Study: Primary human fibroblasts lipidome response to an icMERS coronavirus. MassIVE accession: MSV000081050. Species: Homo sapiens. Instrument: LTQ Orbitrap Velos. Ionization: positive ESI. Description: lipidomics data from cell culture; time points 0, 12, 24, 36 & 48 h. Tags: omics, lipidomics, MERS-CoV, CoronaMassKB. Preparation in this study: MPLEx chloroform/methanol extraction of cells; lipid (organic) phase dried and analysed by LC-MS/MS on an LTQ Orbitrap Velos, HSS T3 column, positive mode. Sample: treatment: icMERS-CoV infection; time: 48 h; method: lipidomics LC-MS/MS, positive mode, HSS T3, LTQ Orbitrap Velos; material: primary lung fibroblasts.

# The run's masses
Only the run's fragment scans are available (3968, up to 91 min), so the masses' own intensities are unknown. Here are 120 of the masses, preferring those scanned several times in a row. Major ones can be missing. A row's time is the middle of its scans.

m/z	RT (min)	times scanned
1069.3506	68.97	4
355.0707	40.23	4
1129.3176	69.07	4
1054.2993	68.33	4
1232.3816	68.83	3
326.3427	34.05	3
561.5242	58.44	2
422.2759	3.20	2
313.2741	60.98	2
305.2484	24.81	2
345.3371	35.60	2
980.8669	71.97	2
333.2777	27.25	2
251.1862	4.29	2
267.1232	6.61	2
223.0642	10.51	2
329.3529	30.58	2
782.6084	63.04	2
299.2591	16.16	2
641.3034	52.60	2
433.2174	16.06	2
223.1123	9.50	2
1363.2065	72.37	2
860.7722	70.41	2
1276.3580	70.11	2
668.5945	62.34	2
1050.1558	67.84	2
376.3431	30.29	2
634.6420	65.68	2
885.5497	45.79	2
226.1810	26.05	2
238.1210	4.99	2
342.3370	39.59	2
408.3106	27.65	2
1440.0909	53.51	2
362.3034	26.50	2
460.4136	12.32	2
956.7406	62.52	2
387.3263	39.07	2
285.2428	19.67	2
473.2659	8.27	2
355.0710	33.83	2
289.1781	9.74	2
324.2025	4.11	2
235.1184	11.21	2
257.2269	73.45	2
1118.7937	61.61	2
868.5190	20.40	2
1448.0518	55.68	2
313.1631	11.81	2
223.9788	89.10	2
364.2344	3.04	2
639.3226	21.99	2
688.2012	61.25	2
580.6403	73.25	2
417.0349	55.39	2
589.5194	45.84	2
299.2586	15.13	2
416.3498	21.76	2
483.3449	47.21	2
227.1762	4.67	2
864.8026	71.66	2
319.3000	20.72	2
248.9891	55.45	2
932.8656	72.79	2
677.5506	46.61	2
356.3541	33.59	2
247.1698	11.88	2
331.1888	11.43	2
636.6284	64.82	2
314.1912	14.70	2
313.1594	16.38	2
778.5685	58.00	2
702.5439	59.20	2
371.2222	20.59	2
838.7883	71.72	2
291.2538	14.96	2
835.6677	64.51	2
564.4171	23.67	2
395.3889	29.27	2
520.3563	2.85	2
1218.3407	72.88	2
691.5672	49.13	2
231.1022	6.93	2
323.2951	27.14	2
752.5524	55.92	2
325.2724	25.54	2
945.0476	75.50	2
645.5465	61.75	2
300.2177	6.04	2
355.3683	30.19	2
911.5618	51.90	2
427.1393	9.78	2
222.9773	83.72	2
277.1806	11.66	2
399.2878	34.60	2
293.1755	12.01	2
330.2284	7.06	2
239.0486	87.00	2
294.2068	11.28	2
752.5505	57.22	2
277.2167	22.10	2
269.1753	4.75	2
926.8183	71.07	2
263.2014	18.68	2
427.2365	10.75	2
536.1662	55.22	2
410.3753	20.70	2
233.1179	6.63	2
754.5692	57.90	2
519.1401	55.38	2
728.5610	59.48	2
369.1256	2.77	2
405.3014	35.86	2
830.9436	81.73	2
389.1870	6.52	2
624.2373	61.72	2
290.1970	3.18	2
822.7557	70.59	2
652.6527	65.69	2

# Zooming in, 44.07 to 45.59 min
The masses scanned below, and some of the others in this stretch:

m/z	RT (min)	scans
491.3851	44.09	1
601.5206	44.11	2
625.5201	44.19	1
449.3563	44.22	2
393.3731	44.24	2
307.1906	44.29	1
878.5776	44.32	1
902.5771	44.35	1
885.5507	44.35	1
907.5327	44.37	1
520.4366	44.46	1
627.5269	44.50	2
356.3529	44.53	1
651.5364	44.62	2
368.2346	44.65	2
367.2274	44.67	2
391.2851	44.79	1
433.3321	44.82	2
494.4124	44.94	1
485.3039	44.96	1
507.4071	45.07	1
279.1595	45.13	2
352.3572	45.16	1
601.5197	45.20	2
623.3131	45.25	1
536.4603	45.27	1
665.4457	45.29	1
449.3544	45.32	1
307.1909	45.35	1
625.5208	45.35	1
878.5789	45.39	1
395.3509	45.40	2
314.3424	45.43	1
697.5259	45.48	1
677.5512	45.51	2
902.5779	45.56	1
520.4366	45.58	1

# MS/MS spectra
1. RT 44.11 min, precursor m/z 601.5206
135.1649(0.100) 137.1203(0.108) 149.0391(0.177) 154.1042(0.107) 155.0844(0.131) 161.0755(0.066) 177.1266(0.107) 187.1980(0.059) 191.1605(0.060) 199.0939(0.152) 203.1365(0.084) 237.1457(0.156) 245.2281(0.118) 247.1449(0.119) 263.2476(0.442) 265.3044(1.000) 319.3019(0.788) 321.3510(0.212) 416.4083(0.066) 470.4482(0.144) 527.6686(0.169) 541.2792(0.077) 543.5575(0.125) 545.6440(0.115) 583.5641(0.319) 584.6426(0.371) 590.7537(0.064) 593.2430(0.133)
Tentative composition C39H69O4+. Some main peaks are unassigned, so the spectrum may be mixed.

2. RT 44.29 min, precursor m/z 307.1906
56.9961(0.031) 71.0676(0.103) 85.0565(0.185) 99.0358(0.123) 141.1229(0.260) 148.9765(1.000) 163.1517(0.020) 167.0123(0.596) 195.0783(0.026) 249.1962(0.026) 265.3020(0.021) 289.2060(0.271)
Composition C18H27O4+; not identified further. A better scan would help confirm this. Some main peaks are unassigned, so the spectrum may be mixed.

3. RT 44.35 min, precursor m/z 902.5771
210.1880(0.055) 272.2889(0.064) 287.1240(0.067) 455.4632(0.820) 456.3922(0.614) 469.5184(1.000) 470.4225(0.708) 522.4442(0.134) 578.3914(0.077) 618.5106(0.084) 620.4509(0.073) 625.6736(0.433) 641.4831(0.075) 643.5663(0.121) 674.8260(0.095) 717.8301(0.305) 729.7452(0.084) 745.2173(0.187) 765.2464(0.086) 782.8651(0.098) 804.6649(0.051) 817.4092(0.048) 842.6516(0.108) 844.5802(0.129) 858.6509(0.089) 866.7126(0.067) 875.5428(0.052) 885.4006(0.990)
Tentative composition C47H85NO13P+.

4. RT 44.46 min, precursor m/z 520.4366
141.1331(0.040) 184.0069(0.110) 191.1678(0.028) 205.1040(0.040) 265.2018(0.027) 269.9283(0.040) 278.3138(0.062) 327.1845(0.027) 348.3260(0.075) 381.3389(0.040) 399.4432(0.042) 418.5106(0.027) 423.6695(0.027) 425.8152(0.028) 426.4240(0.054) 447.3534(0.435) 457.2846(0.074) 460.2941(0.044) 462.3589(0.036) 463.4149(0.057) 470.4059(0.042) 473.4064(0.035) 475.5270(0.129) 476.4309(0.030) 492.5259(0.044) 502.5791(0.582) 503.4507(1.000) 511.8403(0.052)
Tentative composition C32H58NO4+. A better scan would help confirm this. Some main peaks are unassigned, so the spectrum may be mixed.

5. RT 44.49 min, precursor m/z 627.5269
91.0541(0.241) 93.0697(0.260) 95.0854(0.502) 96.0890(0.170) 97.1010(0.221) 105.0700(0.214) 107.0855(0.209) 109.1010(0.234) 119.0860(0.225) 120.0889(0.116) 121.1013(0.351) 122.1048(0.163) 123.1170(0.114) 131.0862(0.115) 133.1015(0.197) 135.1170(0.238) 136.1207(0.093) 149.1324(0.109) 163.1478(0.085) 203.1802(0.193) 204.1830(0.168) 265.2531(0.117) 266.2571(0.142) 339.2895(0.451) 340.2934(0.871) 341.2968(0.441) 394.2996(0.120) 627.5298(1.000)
Tentative composition C41H69O4+. The selected precursor is its M+2 isotope peak. (p = 0.53)

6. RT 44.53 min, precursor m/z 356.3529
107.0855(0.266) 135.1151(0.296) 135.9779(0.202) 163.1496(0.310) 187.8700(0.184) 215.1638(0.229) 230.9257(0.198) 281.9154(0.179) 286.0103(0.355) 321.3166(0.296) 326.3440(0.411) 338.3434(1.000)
Composition C22H46NO2+; not identified further. (p = 0.99).
Peak formulas, by exact mass:
107.0855 = C8H11+
321.3166 = C22H41O+
326.3440 = C21H44NO+
338.3434 = C22H44NO+

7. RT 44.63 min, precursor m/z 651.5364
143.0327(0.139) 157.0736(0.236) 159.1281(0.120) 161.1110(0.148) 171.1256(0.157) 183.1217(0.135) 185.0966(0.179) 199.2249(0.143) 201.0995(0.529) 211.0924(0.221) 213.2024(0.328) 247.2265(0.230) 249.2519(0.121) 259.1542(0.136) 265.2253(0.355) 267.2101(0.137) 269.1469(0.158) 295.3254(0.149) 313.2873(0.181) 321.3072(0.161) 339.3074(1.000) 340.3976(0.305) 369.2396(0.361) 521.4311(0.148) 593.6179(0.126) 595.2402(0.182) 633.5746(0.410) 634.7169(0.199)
Composition C43H71O4+; not identified further. A better scan would help confirm this. Some main peaks are unassigned, so the spectrum may be mixed.

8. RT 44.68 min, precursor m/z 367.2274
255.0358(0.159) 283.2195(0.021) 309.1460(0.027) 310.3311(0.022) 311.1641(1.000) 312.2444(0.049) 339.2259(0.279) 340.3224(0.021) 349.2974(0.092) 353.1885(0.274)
Tentative composition C24H31O3+. (p = 0.86).
Peak formulas, by exact mass:
311.1641 = C20H23O3+

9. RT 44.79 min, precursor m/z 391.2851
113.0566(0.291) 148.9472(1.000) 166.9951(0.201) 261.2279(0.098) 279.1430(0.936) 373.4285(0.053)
Tentative composition C24H39O4+. Some main peaks are unassigned, so the spectrum may be mixed.

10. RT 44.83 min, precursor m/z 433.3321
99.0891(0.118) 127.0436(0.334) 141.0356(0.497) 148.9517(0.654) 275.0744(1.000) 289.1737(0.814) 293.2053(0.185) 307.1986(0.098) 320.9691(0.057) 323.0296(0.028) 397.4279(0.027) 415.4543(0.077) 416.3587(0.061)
Tentative composition C27H45O4+. A better scan would help confirm this. Some main peaks are unassigned, so the spectrum may be mixed.

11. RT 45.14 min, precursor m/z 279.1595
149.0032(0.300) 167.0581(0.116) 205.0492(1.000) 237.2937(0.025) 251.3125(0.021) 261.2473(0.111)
Composition C16H23O4+; not identified further. A better scan would help confirm this. Some main peaks are unassigned, so the spectrum may be mixed.

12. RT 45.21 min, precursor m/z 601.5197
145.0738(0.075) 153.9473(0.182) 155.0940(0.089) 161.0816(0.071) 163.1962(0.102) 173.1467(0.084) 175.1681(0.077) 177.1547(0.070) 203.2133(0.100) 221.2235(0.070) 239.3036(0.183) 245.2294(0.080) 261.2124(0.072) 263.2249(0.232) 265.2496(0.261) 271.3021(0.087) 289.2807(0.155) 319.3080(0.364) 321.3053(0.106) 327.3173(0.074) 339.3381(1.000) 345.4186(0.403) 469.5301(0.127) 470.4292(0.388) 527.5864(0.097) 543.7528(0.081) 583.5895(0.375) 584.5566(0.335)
Tentative composition C39H69O4+. Some main peaks are unassigned, so the spectrum may be mixed.

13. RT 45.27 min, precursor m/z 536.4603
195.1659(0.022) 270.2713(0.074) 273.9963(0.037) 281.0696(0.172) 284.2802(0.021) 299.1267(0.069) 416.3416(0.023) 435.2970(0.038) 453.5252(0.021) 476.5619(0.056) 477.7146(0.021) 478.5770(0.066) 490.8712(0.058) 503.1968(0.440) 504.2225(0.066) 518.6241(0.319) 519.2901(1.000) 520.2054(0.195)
Likely siloxane background ion. A better scan would help confirm this. (p = 0.93)

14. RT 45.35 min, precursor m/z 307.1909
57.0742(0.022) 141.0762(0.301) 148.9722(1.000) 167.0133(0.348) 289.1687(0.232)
Composition C18H27O4+; not identified further. A better scan would help confirm this. Some main peaks are unassigned, so the spectrum may be mixed.

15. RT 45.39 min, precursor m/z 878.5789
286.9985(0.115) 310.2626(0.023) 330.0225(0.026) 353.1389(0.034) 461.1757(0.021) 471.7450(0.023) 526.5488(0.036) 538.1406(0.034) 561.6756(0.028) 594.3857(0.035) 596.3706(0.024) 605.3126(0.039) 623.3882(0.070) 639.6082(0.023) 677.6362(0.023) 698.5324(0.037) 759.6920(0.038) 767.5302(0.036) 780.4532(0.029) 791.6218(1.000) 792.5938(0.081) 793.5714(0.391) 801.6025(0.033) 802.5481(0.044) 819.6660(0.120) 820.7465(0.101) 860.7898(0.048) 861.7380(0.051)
Tentative composition C45H85NO13P+. Another ion of the same compound would help confirm this. Some main peaks are unassigned, so the spectrum may be mixed.

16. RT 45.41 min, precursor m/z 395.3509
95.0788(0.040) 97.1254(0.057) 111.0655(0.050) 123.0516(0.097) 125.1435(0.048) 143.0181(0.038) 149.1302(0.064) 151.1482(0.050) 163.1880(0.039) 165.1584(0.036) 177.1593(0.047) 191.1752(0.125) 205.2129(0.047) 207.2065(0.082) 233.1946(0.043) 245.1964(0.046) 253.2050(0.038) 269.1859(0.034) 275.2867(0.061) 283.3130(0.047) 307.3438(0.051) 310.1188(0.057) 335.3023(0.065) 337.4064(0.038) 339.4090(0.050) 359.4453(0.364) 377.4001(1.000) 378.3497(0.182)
Tentative composition C25H47O3+. A better scan would help confirm this. Some main peaks are unassigned, so the spectrum may be mixed.

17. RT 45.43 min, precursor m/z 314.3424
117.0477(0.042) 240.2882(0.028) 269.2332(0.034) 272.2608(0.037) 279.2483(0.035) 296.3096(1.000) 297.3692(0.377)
Tentative composition C20H44NO+.

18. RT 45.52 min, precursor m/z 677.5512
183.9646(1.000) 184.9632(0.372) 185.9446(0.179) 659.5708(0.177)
Likely inorganic or metal-containing ion. (p = 0.65)

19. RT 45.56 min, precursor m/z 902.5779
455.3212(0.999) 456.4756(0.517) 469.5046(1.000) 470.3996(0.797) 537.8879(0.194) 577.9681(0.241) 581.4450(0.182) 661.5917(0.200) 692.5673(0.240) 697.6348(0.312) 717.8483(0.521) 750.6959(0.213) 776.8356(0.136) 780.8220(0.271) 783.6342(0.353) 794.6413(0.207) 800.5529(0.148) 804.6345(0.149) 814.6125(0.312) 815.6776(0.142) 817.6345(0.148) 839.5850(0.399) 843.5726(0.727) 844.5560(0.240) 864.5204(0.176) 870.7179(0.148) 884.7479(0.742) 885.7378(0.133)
Tentative composition C47H85NO13P+.

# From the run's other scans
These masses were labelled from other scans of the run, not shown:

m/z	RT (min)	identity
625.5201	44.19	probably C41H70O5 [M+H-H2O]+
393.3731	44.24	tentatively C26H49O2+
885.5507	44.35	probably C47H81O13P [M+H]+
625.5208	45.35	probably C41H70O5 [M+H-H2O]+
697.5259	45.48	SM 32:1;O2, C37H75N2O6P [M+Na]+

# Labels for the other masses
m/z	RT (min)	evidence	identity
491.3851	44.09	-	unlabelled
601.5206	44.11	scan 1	tentatively C39H69O4+ (the spectrum may be mixed)
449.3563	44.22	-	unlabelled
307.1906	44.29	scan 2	probably C18H27O4+ (the spectrum may be mixed)
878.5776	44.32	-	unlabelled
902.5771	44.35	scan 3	tentatively C47H85NO13P+
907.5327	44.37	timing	probably [M+Na]+ of the molecule that gives 885.5507 (C47H81O13P)
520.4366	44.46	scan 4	tentatively C32H58NO4+ (the spectrum may be mixed)
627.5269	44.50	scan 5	perhaps an isotope peak of C41H69O4+
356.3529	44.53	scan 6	C22H46NO2+
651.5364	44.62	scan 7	probably C43H71O4+ (the spectrum may be mixed)
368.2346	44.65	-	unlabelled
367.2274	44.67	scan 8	tentatively C24H31O3+
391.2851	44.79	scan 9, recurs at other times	tentatively C24H39O4+ (the spectrum may be mixed) (perhaps background, or a peak's tail)
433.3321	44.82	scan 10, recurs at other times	tentatively C27H45O4+ (the spectrum may be mixed) (perhaps background, or a peak's tail)
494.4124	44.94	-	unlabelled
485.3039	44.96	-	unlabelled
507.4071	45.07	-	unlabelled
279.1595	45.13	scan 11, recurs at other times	probably C16H23O4+ (the spectrum may be mixed) (perhaps background, or a peak's tail)
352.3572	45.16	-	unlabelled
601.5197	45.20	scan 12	tentatively C39H69O4+ (the spectrum may be mixed)
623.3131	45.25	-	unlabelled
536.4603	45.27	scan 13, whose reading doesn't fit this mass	unlabelled
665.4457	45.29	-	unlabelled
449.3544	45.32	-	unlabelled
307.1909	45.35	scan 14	probably C18H27O4+ (the spectrum may be mixed)
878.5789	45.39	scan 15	tentatively C45H85NO13P+ (the spectrum may be mixed)
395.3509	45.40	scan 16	tentatively C25H47O3+ (the spectrum may be mixed)
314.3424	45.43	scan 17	tentatively C20H44NO+
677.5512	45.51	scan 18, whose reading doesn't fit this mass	unlabelled
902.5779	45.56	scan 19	tentatively C47H85NO13P+
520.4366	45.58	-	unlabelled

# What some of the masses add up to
- At 44.35 min, 2 masses probably come from one molecule, C47H81O13P: 885.5507 [M+H]+ and 907.5327 [M+Na]+.